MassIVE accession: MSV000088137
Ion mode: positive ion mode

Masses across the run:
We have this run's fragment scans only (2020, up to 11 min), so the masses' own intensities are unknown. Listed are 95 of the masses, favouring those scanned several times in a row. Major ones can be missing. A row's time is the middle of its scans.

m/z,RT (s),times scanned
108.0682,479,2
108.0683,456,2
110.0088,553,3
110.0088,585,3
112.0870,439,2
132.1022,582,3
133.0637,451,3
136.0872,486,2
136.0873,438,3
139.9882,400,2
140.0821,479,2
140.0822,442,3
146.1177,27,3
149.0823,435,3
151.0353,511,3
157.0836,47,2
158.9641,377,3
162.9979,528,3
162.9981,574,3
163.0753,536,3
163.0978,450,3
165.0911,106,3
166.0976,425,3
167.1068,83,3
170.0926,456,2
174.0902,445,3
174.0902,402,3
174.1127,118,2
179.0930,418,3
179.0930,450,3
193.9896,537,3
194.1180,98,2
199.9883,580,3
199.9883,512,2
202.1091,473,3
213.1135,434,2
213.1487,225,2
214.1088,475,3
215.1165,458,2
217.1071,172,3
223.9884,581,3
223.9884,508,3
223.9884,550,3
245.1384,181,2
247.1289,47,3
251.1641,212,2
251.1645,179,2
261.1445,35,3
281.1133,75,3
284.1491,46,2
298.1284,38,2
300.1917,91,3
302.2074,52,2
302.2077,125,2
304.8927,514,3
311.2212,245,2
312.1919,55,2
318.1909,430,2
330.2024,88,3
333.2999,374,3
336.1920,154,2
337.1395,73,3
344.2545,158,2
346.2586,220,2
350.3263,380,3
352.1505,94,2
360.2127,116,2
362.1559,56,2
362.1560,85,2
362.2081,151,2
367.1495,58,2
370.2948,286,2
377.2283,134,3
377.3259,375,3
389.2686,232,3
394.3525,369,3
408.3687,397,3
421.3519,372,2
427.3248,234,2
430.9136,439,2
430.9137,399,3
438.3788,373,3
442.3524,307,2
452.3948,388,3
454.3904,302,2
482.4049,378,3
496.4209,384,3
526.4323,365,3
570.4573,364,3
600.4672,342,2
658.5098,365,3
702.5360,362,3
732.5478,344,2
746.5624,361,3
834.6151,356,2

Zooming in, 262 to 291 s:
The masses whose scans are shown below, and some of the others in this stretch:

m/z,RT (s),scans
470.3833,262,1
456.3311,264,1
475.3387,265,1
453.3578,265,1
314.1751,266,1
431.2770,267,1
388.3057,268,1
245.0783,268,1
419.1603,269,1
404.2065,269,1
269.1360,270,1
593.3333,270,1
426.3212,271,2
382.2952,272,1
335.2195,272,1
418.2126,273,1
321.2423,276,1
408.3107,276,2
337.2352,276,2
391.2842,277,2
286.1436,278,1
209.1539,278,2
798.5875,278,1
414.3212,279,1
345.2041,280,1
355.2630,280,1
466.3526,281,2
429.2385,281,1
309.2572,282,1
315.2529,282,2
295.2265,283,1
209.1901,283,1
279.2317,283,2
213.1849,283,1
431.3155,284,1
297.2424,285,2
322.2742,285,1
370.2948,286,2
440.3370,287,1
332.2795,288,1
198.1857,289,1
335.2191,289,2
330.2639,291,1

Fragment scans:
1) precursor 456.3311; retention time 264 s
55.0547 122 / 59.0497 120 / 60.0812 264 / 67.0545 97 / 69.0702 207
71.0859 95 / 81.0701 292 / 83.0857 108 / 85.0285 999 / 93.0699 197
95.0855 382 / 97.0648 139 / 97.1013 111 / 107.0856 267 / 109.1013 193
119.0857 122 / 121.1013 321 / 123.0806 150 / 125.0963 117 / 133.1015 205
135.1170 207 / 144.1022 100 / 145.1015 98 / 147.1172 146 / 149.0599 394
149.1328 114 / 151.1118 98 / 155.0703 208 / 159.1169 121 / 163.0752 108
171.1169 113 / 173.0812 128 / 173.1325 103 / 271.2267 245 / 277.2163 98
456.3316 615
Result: CAR 18:2;O2, C25H45NO6, [M+H]+; acylcarnitine by its class-specific fragments.
Peaks:
  55.0547 C4H7+
  59.0497 C3H7O+
  60.0812 C3H10N+
  67.0545 C5H7+
  69.0702 C5H9+
  71.0859 C5H11+
  81.0701 C6H9+
  83.0857 C6H11+
  85.0285 C4H5O2+
  93.0699 C7H9+
  95.0855 C7H11+
  97.0648 C6H9O+
  97.1013 C7H13+
  107.0856 C8H11+
  109.1013 C8H13+
  119.0857 C9H11+
  121.1013 C9H13+
  123.0806 C8H11O+
  125.0963 C8H13O+
  133.1015 C10H13+
  135.1170 C10H15+
  144.1022 C7H14NO2+
  145.1015 C11H13+
  147.1172 C11H15+
  149.0599 C9H9O2+
  149.1328 C11H17+
  151.1118 C10H15O+
  155.0703 C8H11O3+
  159.1169 C12H15+
  163.0752 C10H11O2+
  171.1169 C13H15+
  173.0812 C8H13O4+
  173.1325 C13H17+
  271.2267 C16H31O3+
  277.2163 C18H29O2+
  456.3316 precursor

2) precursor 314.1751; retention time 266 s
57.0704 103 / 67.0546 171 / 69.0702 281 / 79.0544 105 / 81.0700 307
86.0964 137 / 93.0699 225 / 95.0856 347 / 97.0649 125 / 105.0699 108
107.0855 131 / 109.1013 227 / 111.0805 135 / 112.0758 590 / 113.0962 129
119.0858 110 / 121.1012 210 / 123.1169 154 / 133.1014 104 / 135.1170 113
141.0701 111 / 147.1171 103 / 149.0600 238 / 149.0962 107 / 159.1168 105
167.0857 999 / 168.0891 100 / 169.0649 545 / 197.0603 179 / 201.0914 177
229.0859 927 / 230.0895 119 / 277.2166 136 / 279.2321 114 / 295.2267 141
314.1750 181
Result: The ion is C19H24NO3+. Estimated probability 1.00.
Peaks:
  57.0704 C4H9+
  67.0546 C5H7+
  69.0702 C5H9+
  79.0544 C6H7+
  81.0700 C6H9+
  86.0964 C5H12N+
  93.0699 C7H9+
  95.0856 C7H11+
  97.0649 C6H9O+
  105.0699 C8H9+
  107.0855 C8H11+
  109.1013 C8H13+
  111.0805 C7H11O+
  112.0758 C6H10NO+
  113.0962 C7H13O+
  119.0858 C9H11+
  121.1012 C9H13+
  123.1169 C9H15+
  133.1014 C10H13+
  135.1170 C10H15+
  141.0701 C11H9+
  147.1171 C11H15+
  149.0600 C9H9O2+
  149.0962 C10H13O+
  159.1168 C12H15+
  167.0857 C13H11+
  169.0649 C12H9O+
  197.0603 C13H9O2+
  201.0914 C13H13O2+
  229.0859 C14H13O3+ (loss of C5H11N)
  314.1750 precursor

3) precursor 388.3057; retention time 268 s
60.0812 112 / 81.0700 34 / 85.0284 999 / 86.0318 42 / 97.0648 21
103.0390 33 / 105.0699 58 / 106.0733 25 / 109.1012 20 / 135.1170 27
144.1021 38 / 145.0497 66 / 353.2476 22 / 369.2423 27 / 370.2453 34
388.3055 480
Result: Lipid: CAR 14:0;O (C21H41NO5, [M+H]+).
Peaks:
  60.0812 C3H10N+
  85.0284 C4H5O2+
  105.0699 C8H9+
  145.0497 C6H9O4+
  388.3055 precursor

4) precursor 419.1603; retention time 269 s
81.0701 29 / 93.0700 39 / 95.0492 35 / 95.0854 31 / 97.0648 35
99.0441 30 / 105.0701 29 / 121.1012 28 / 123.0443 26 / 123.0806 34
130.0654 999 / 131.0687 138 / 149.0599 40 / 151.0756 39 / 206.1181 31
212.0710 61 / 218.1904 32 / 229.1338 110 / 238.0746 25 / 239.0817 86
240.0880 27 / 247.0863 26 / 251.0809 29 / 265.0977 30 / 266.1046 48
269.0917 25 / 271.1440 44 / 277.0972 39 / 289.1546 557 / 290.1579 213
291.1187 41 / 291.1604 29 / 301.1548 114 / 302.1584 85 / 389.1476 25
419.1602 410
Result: Ion C24H23N2O5+, likely [M+H]+ of C24H22N2O5; structure open. A better scan would help confirm this. Estimated probability 0.72.
Peaks:
  130.0654 C9H8N+
  212.0710 C13H10NO2+
  229.1338 C14H17N2O+
  239.0817 C14H11N2O2+
  271.1440 C16H19N2O2+
  419.1602 precursor

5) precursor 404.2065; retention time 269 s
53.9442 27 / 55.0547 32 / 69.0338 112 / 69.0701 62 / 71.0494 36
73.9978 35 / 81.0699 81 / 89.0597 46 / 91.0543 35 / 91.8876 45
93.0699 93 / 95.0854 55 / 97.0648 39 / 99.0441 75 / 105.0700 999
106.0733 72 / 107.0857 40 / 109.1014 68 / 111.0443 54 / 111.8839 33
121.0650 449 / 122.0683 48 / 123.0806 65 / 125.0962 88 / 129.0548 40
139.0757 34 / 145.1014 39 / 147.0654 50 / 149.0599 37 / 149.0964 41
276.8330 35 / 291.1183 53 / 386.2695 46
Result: Ion C22H30NO6+, likely [M+NH4]+ of C22H26O6; structure open. Estimated probability 0.93.
Peaks:
  69.0338 C4H5O+
  69.0701 C5H9+
  81.0699 C6H9+
  93.0699 C7H9+
  95.0854 C7H11+
  99.0441 C5H7O2+
  105.0700 C8H9+
  107.0857 C8H11+
  109.1014 C8H13+
  111.0443 C6H7O2+
  121.0650 C8H9O+
  123.0806 C8H11O+
  125.0962 C8H13O+
  147.0654 C6H11O4+
  149.0964 C10H13O+
Structure candidates for C22H26O6 [M+NH4]+, most likely first:
  Cc1ccc(C2OC3COC(c4ccc(C)cc4)OC3C(C(O)CO)O2)cc1 (19%)
  Cc1ccc(C2OCC(C(O)C(O)C3COC(c4ccc(C)cc4)O3)O2)cc1 (10%)
  Cc1ccc(C2OCC(C3OC(c4ccc(C)cc4)OC3C(O)CO)O2)cc1 (6%)
  Cc1cccc(C2OC3COC(c4cccc(C)c4)OC3C(C(O)CO)O2)c1 (5%)
  Cc1ccccc1C1OC2COC(c3ccccc3C)OC2C(C(O)CO)O1 (4%)
  something else (56%)

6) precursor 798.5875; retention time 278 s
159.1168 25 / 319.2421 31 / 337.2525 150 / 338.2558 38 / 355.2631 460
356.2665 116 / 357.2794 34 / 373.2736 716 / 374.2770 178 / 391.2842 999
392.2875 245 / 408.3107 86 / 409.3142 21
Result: Tentatively 12-Ketolithocholic acid, CC(CCC(=O)O)C1CCC2C3CCC4CC(O)CCC4(C)C3CC(=O)C12C or a related isomer (C24H38O4, [2M+NH4]+). Another ion of the same compound would help confirm this. Estimated probability 0.68.
Peaks:
  337.2525 C24H33O+
  355.2631 C24H35O2+
  373.2736 C24H37O3+
  391.2842 C24H39O4+
  408.3107 C24H42NO4+

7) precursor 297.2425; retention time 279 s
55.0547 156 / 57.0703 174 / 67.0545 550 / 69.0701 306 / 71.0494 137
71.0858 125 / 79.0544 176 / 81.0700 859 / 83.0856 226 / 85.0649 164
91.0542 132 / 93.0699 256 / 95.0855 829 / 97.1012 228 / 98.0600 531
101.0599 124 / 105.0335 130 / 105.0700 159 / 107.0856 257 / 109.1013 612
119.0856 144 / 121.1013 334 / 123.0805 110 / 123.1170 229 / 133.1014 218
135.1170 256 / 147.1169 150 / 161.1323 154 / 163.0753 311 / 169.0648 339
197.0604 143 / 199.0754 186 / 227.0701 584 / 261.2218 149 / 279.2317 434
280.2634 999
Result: The ion is C18H33O3+. Estimated probability 1.00.
Peaks:
  55.0547 C4H7+
  57.0703 C4H9+
  67.0545 C5H7+
  69.0701 C5H9+
  71.0494 C4H7O+
  71.0858 C5H11+
  79.0544 C6H7+
  81.0700 C6H9+
  83.0856 C6H11+
  85.0649 C5H9O+
  91.0542 C7H7+
  93.0699 C7H9+
  95.0855 C7H11+
  97.1012 C7H13+
  101.0599 C5H9O2+
  105.0335 C7H5O+
  105.0700 C8H9+
  107.0856 C8H11+
  109.1013 C8H13+
  119.0856 C9H11+
  121.1013 C9H13+
  123.0805 C8H11O+
  123.1170 C9H15+
  133.1014 C10H13+
  135.1170 C10H15+
  147.1169 C11H15+
  161.1323 C12H17+
  261.2218 C18H29O+ (loss of 2 H2O)
  279.2317 C18H31O2+ (loss of H2O)

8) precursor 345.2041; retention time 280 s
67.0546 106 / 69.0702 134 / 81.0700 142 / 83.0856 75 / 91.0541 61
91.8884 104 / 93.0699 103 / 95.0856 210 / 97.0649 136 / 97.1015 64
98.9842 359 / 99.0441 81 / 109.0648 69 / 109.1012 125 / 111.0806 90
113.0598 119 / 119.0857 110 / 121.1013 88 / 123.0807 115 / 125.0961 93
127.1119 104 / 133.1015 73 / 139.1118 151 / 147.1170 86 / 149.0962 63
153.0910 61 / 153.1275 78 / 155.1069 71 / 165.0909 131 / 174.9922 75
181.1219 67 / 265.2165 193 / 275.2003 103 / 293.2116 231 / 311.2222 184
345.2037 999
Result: Tentative composition C19H30NaO4+. Estimated probability 0.66.
Peaks:
  67.0546 C5H7+
  69.0702 C5H9+
  81.0700 C6H9+
  83.0856 C6H11+
  91.0541 C7H7+
  93.0699 C7H9+
  95.0856 C7H11+
  97.0649 C6H9O+
  97.1015 C7H13+
  99.0441 C5H7O2+
  109.0648 C7H9O+
  109.1012 C8H13+
  111.0806 C7H11O+
  113.0598 C6H9O2+
  119.0857 C9H11+
  121.1013 C9H13+
  123.0807 C8H11O+
  125.0961 C8H13O+
  127.1119 C8H15O+
  133.1015 C10H13+
  139.1118 C9H15O+
  147.1170 C11H15+
  149.0962 C10H13O+
  153.0910 C9H13O2+
  153.1275 C10H17O+
  155.1069 C9H15O2+
  165.0909 C10H13O2+
  181.1219 C11H17O2+
  265.2165 C17H29O2+ (loss of C2HNaO2)
  275.2003 C18H27O2+ (loss of CH3NaO2)
  293.2116 C18H29O3+ (loss of CHNaO)
  345.2037 precursor
Structure candidates for C19H30O4 [M+Na]+, most likely first:
  Rapanone, CCCCCCCCCCCCCC1=C(O)C(=O)C=C(O)C1=O (10%)
  decylubiquinone, CCCCCCCCCCC1=C(C)C(=O)C(OC)=C(OC)C1=O (7%)
  something else (83%)

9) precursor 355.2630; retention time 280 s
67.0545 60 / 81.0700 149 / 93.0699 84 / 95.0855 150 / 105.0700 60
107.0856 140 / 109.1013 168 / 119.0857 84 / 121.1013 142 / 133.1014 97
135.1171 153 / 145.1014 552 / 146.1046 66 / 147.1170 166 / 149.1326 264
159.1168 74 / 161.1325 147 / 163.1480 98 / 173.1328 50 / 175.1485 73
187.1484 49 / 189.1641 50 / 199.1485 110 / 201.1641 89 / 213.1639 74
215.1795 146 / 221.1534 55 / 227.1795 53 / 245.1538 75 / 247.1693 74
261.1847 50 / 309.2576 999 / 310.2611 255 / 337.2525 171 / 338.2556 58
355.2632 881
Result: Elutes with scan 6, and the two masses fit one molecule, C24H38O4, as [2M+NH4]+ there and [M+H-2H2O]+ here. So this ion is probably C24H35O2+.
Peaks:
  67.0545 C5H7+
  81.0700 C6H9+
  93.0699 C7H9+
  95.0855 C7H11+
  105.0700 C8H9+
  107.0856 C8H11+
  109.1013 C8H13+
  119.0857 C9H11+
  121.1013 C9H13+
  133.1014 C10H13+
  135.1171 C10H15+
  145.1014 C11H13+
  147.1170 C11H15+
  149.1326 C11H17+
  159.1168 C12H15+
  161.1325 C12H17+
  163.1480 C12H19+
  173.1328 C13H17+
  175.1485 C13H19+
  187.1484 C14H19+
  189.1641 C14H21+
  199.1485 C15H19+
  201.1641 C15H21+
  213.1639 C16H21+
  215.1795 C16H23+
  221.1534 C14H21O2+
  227.1795 C17H23+
  245.1538 C16H21O2+
  247.1693 C16H23O2+
  261.1847 C17H25O2+ (loss of C7H10)
  309.2576 C23H33+ (loss of CH2O2)
  337.2525 C24H33O+ (loss of H2O)
  355.2632 precursor

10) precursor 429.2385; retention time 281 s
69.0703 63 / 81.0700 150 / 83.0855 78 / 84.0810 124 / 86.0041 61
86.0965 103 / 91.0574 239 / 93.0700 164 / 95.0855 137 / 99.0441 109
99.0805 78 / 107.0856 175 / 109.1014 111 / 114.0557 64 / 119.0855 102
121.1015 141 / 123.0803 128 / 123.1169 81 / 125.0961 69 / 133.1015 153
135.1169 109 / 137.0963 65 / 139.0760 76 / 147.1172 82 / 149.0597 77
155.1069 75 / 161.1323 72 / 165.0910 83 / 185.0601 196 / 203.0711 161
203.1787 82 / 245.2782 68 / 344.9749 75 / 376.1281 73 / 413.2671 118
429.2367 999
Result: Fragments with one fitting formula: 161.1323 C12H17+, 155.1069 C9H15O2+, 147.1172 C11H15+, 139.0760 C8H11O2+, 137.0963 C9H13O+, 135.1169 C10H15+, 133.1015 C10H13+, 125.0961 C8H13O+, 123.1169 C9H15+, 123.0803 C8H11O+, 121.1015 C9H13+, 119.0855 C9H11+, 109.1014 C8H13+, 107.0856 C8H11+, 99.0805 C6H11O+, 99.0441 C5H7O2+, 95.0855 C7H11+, 93.0700 C7H9+, 86.0965 C5H12N+, 84.0810 C5H10N+, 83.0855 C6H11+, 81.0700 C6H9+, 69.0703 C5H9+. Possible markers: 86.0965 (leucine or isoleucine immonium), 84.0810 (lysine or pipecolate immonium).

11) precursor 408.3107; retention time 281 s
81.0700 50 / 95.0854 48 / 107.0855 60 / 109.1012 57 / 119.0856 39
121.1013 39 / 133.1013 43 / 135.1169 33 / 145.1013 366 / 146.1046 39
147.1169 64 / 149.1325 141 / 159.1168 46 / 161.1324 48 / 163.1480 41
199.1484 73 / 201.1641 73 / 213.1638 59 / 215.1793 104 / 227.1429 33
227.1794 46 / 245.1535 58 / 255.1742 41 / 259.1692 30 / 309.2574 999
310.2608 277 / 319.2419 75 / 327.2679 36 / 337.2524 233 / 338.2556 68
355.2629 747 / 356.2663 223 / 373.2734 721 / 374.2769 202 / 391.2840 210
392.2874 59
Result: Tentative: 12-Ketolithocholic acid (C24H38O4, [M+NH4]+), C(CC(=O)O)C(C)C1CCC2C3CCC4CC(O)CCC4(C)C3CC(=O)C12C, or a close isomer.
Peaks:
  81.0700 C6H9+
  95.0854 C7H11+
  107.0855 C8H11+
  109.1012 C8H13+
  119.0856 C9H11+
  121.1013 C9H13+
  133.1013 C10H13+
  135.1169 C10H15+
  145.1013 C11H13+
  147.1169 C11H15+
  149.1325 C11H17+
  159.1168 C12H15+
  161.1324 C12H17+
  163.1480 C12H19+
  199.1484 C15H19+
  201.1641 C15H21+
  213.1638 C16H21+
  215.1793 C16H23+
  309.2574 C23H33+
  337.2524 C24H33O+
  355.2629 C24H35O2+ (loss of 2 H2O + NH3)
  373.2734 C24H37O3+ (loss of H2O + NH3)
  391.2840 C24H39O4+ (loss of NH3)

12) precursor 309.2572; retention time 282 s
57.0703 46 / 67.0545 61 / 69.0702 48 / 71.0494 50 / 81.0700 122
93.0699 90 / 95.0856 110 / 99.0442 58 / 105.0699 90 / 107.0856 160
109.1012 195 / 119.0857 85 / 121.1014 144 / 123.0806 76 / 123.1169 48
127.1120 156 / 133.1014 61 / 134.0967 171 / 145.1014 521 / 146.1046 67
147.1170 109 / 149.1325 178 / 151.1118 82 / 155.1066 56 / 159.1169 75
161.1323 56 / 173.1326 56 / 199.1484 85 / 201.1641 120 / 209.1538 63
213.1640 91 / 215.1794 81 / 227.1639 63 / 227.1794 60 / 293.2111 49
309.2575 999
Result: Tentative composition C23H33+. A better scan would help confirm this. Estimated probability 0.82.
Peaks:
  57.0703 C4H9+
  67.0545 C5H7+
  69.0702 C5H9+
  81.0700 C6H9+
  93.0699 C7H9+
  95.0856 C7H11+
  105.0699 C8H9+
  107.0856 C8H11+
  109.1012 C8H13+
  119.0857 C9H11+
  121.1014 C9H13+
  123.1169 C9H15+
  133.1014 C10H13+
  145.1014 C11H13+
  147.1170 C11H15+
  149.1325 C11H17+
  159.1169 C12H15+
  161.1323 C12H17+
  173.1326 C13H17+
  199.1484 C15H19+
  201.1641 C15H21+
  213.1640 C16H21+ (loss of C7H12)
  215.1794 C16H23+ (loss of C7H10)
  227.1794 C17H23+ (loss of C6H10)
  309.2575 precursor

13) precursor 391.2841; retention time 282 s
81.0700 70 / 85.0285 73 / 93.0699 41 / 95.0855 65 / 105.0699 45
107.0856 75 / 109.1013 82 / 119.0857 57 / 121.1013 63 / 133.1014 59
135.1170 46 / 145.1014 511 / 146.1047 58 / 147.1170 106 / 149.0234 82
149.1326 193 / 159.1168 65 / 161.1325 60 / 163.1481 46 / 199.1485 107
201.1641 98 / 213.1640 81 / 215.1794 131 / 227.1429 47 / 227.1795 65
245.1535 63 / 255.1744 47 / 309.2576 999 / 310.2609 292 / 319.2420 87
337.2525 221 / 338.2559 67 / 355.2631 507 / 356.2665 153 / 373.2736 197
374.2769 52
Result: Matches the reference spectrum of 12-Ketolithocholic acid. Formula C24H38O4, ion [M+H]+, structure CC(CCC(=O)O)C1CCC2C3CCC4CC(O)CCC4(C)C3CC(=O)C12C. Stereochemistry is not determined.
Peaks:
  81.0700 C6H9+
  93.0699 C7H9+
  95.0855 C7H11+
  105.0699 C8H9+
  107.0856 C8H11+
  109.1013 C8H13+
  119.0857 C9H11+
  121.1013 C9H13+
  133.1014 C10H13+
  135.1170 C10H15+
  145.1014 C11H13+
  147.1170 C11H15+
  149.1326 C11H17+
  159.1168 C12H15+
  161.1325 C12H17+
  163.1481 C12H19+
  199.1485 C15H19+
  201.1641 C15H21+
  213.1640 C16H21+
  215.1794 C16H23+
  227.1795 C17H23+
  245.1535 C16H21O2+
  309.2576 C23H33+
  319.2420 C24H31+
  337.2525 C24H33O+ (loss of 3 H2O)
  355.2631 C24H35O2+ (loss of 2 H2O)
  373.2736 C24H37O3+ (loss of H2O)

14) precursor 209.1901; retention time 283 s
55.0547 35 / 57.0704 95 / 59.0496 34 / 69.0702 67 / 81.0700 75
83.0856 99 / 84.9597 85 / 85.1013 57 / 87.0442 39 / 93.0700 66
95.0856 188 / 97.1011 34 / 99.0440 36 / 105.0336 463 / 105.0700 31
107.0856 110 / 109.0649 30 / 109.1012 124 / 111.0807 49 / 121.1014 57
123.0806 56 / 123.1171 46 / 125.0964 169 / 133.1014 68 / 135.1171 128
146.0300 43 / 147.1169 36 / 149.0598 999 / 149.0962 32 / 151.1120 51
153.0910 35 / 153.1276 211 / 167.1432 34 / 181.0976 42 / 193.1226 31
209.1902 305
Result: The ion is C14H25O+.

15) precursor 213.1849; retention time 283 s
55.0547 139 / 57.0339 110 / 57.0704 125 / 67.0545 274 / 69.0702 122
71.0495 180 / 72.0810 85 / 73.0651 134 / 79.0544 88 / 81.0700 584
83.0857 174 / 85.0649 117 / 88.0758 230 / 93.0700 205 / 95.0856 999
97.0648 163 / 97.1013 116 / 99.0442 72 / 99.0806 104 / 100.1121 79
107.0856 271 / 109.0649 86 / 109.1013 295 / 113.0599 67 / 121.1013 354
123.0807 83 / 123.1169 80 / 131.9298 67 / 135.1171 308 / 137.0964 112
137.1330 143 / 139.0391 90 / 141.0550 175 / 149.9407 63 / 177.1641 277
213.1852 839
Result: Ion C13H25O2+, likely [M+H]+ of C13H24O2; structure open. Estimated probability 0.89.
Peaks:
  55.0547 C4H7+
  57.0339 C3H5O+
  57.0704 C4H9+
  67.0545 C5H7+
  69.0702 C5H9+
  71.0495 C4H7O+
  73.0651 C4H9O+
  79.0544 C6H7+
  81.0700 C6H9+
  83.0857 C6H11+
  85.0649 C5H9O+
  93.0700 C7H9+
  95.0856 C7H11+
  97.0648 C6H9O+
  97.1013 C7H13+
  99.0442 C5H7O2+
  99.0806 C6H11O+
  107.0856 C8H11+
  109.0649 C7H9O+
  109.1013 C8H13+
  113.0599 C6H9O2+
  123.1169 C9H15+ (loss of C4H10O2)
  135.1171 C10H15+
  137.1330 C10H17+ (loss of C3H8O2)
  177.1641 C13H21+ (loss of 2 H2O)
  213.1852 precursor

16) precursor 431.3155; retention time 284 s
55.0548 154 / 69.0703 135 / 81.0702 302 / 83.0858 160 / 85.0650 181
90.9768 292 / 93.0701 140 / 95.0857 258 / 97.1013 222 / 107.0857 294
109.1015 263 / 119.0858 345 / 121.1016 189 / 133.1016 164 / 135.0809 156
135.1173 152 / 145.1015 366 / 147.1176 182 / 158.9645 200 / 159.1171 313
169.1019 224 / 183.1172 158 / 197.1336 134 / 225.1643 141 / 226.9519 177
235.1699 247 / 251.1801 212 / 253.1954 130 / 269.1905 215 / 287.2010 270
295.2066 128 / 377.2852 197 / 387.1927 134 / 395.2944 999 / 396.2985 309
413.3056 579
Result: The ion is C27H43O4+. Estimated probability 0.99. Likely class: Steroids and steroid derivatives.
Peaks:
  55.0548 C4H7+
  69.0703 C5H9+
  81.0702 C6H9+
  83.0858 C6H11+
  85.0650 C5H9O+
  93.0701 C7H9+
  95.0857 C7H11+
  97.1013 C7H13+
  107.0857 C8H11+
  109.1015 C8H13+
  119.0858 C9H11+
  121.1016 C9H13+
  133.1016 C10H13+
  135.0809 C9H11O+
  135.1173 C10H15+
  145.1015 C11H13+
  147.1176 C11H15+
  159.1171 C12H15+
  169.1019 C13H13+
  183.1172 C14H15+
  197.1336 C15H17+
  225.1643 C17H21+
  235.1699 C15H23O2+
  253.1954 C19H25+
  269.1905 C19H25O+
  287.2010 C19H27O2+
  377.2852 C27H37O+ (loss of 3 H2O)
  395.2944 C27H39O2+ (loss of 2 H2O)
  413.3056 C27H41O3+ (loss of H2O)

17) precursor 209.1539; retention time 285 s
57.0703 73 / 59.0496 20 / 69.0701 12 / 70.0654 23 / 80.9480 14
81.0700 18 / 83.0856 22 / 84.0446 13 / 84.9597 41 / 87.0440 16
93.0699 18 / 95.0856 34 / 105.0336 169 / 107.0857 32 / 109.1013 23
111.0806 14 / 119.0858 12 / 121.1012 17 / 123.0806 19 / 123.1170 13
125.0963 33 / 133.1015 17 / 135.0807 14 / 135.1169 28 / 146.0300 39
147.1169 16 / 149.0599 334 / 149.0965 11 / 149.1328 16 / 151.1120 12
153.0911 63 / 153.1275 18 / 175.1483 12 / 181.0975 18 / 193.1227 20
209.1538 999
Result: Ion C13H21O2+, likely [M+H]+ of C13H20O2; structure open.

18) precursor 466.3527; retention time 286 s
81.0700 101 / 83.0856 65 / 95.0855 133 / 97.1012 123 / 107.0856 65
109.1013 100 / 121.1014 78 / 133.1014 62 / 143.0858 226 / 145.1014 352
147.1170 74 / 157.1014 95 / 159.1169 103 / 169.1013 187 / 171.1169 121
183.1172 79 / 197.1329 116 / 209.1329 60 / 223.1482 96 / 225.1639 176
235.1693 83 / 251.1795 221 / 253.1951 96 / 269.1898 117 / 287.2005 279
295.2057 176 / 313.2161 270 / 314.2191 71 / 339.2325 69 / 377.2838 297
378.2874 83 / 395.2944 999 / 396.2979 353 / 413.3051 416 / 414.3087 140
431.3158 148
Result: Ion C27H48NO5+, likely [M+NH4]+ of C27H44O5; structure open. Estimated probability 0.98.
Peaks:
  81.0700 C6H9+
  83.0856 C6H11+
  95.0855 C7H11+
  97.1012 C7H13+
  107.0856 C8H11+
  109.1013 C8H13+
  121.1014 C9H13+
  133.1014 C10H13+
  143.0858 C11H11+
  145.1014 C11H13+
  147.1170 C11H15+
  157.1014 C12H13+
  159.1169 C12H15+
  169.1013 C13H13+
  171.1169 C13H15+
  183.1172 C14H15+
  197.1329 C15H17+
  209.1329 C16H17+
  223.1482 C17H19+
  225.1639 C17H21+
  235.1693 C15H23O2+
  251.1795 C19H23+
  253.1951 C19H25+
  377.2838 C27H37O+
  395.2944 C27H39O2+
  413.3051 C27H41O3+ (loss of 2 H2O + NH3)
  431.3158 C27H43O4+ (loss of H2O + NH3)
Structure candidates for C27H44O5 [M+NH4]+, most likely first:
  3alpha,12alpha-Dihydroxy-7-oxo-5beta-cholestan-26-oic acid, CC(CCCC(C)C1CCC2C3C(=O)CC4CC(O)CCC4(C)C3CC(O)C12C)C(=O)O (15%)
  CC1(C)CCC(C(C)(O)C2CCC3(O)C4=CCC5CC(O)C(O)CC5(C)C4CCC23C)O1 (4%)
  something else (81%)

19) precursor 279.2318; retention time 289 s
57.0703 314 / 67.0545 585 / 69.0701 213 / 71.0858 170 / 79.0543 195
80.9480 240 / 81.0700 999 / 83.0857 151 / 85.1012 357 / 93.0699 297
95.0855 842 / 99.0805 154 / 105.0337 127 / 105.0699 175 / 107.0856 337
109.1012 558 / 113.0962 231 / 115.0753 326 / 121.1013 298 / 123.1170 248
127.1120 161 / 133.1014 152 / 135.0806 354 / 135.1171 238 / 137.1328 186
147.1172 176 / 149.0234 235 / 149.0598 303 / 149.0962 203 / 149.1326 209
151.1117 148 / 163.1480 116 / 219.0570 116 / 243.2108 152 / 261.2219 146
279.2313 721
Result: The ion is C18H31O2+. Estimated probability 1.00.
Peaks:
  57.0703 C4H9+
  67.0545 C5H7+
  69.0701 C5H9+
  71.0858 C5H11+
  79.0543 C6H7+
  81.0700 C6H9+
  83.0857 C6H11+
  85.1012 C6H13+
  93.0699 C7H9+
  95.0855 C7H11+
  99.0805 C6H11O+
  105.0337 C7H5O+
  105.0699 C8H9+
  107.0856 C8H11+
  109.1012 C8H13+
  113.0962 C7H13O+
  115.0753 C6H11O2+
  121.1013 C9H13+
  123.1170 C9H15+
  127.1120 C8H15O+
  133.1014 C10H13+
  135.0806 C9H11O+
  135.1171 C10H15+
  137.1328 C10H17+
  147.1172 C11H15+
  149.0962 C10H13O+
  149.1326 C11H17+
  151.1117 C10H15O+
  163.1480 C12H19+
  243.2108 C18H27+ (loss of 2 H2O)
  261.2219 C18H29O+ (loss of H2O)
  279.2313 precursor

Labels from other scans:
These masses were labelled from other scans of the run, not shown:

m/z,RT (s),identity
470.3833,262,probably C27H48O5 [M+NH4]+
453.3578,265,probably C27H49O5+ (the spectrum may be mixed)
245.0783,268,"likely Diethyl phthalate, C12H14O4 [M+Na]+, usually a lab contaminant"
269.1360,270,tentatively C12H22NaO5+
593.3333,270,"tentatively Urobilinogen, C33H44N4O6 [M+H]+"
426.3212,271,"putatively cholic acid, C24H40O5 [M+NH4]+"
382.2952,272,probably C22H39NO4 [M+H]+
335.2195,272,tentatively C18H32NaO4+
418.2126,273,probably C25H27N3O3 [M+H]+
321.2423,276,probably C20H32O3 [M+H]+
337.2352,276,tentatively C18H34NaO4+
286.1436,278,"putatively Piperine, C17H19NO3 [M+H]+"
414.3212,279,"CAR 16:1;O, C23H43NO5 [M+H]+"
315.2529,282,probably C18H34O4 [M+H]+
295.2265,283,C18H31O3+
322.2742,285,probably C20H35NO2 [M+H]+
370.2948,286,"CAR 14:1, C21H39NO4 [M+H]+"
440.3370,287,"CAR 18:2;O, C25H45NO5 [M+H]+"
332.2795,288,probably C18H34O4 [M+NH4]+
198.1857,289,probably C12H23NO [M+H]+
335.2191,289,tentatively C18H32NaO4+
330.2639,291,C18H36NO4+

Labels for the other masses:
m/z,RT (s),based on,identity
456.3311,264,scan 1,"CAR 18:2;O2, C25H45NO6 [M+H]+"
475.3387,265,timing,probably [M+Na]+ of the molecule that gives 470.3833 (C27H48O5)
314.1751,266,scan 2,C19H24NO3+
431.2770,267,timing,probably [M+Na]+ of the molecule that gives 426.3212 (putatively cholic acid)
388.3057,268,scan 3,"CAR 14:0;O, C21H41NO5 [M+H]+"
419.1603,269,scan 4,probably C24H22N2O5 [M+H]+
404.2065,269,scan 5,probably C22H26O6 [M+NH4]+
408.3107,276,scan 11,"tentatively 12-Ketolithocholic acid or an isomer, C24H38O4 [M+NH4]+"
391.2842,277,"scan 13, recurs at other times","putatively 12-Ketolithocholic acid, C24H38O4 [M+H]+ (perhaps background, or a peak's tail)"
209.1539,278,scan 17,probably C13H20O2 [M+H]+
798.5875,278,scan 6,"tentatively 12-Ketolithocholic acid or an isomer, C24H38O4 [2M+NH4]+"
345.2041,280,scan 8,tentatively C19H30NaO4+
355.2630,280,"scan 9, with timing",probably [M+H-2H2O]+ of the molecule that gives 408.3107 (tentatively 12-Ketolithocholic acid or an isomer)
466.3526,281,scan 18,probably C27H44O5 [M+NH4]+
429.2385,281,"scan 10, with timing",probably [M+K]+ of the molecule that gives 408.3107 (tentatively 12-Ketolithocholic acid or an isomer)
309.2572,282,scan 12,tentatively C23H33+
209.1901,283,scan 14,probably C14H25O+
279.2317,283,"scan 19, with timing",probably [M+H-2H2O]+ of the molecule that gives 315.2529 (C18H34O4)
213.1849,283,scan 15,probably C13H24O2 [M+H]+
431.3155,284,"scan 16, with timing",probably [M+H-H2O]+ of the molecule that gives 466.3526 (C27H44O5)
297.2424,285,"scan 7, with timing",probably [M+H-H2O]+ of the molecule that gives 315.2529 (C18H34O4)

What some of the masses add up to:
- At 262 s, 2 masses probably come from one molecule, C27H48O5: 470.3833 [M+NH4]+ and 475.3387 [M+Na]+.
- At 271 s, 2 masses probably come from one molecule, putatively cholic acid (C24H40O5): 426.3212 [M+NH4]+ and 431.2770 [M+Na]+.
- At 276 s, 3 masses probably come from one molecule, tentatively 12-Ketolithocholic acid or an isomer (C24H38O4): 408.3107 [M+NH4]+, 429.2385 [M+K]+ and 355.2630 [M+H-2H2O]+.
- At 281 s, 2 masses probably come from one molecule, C27H44O5: 466.3526 [M+NH4]+ and 431.3155 [M+H-H2O]+.
- At 282 s, 3 masses probably come from one molecule, C18H34O4: 315.2529 [M+H]+, 297.2424 [M+H-H2O]+ and 279.2317 [M+H-2H2O]+.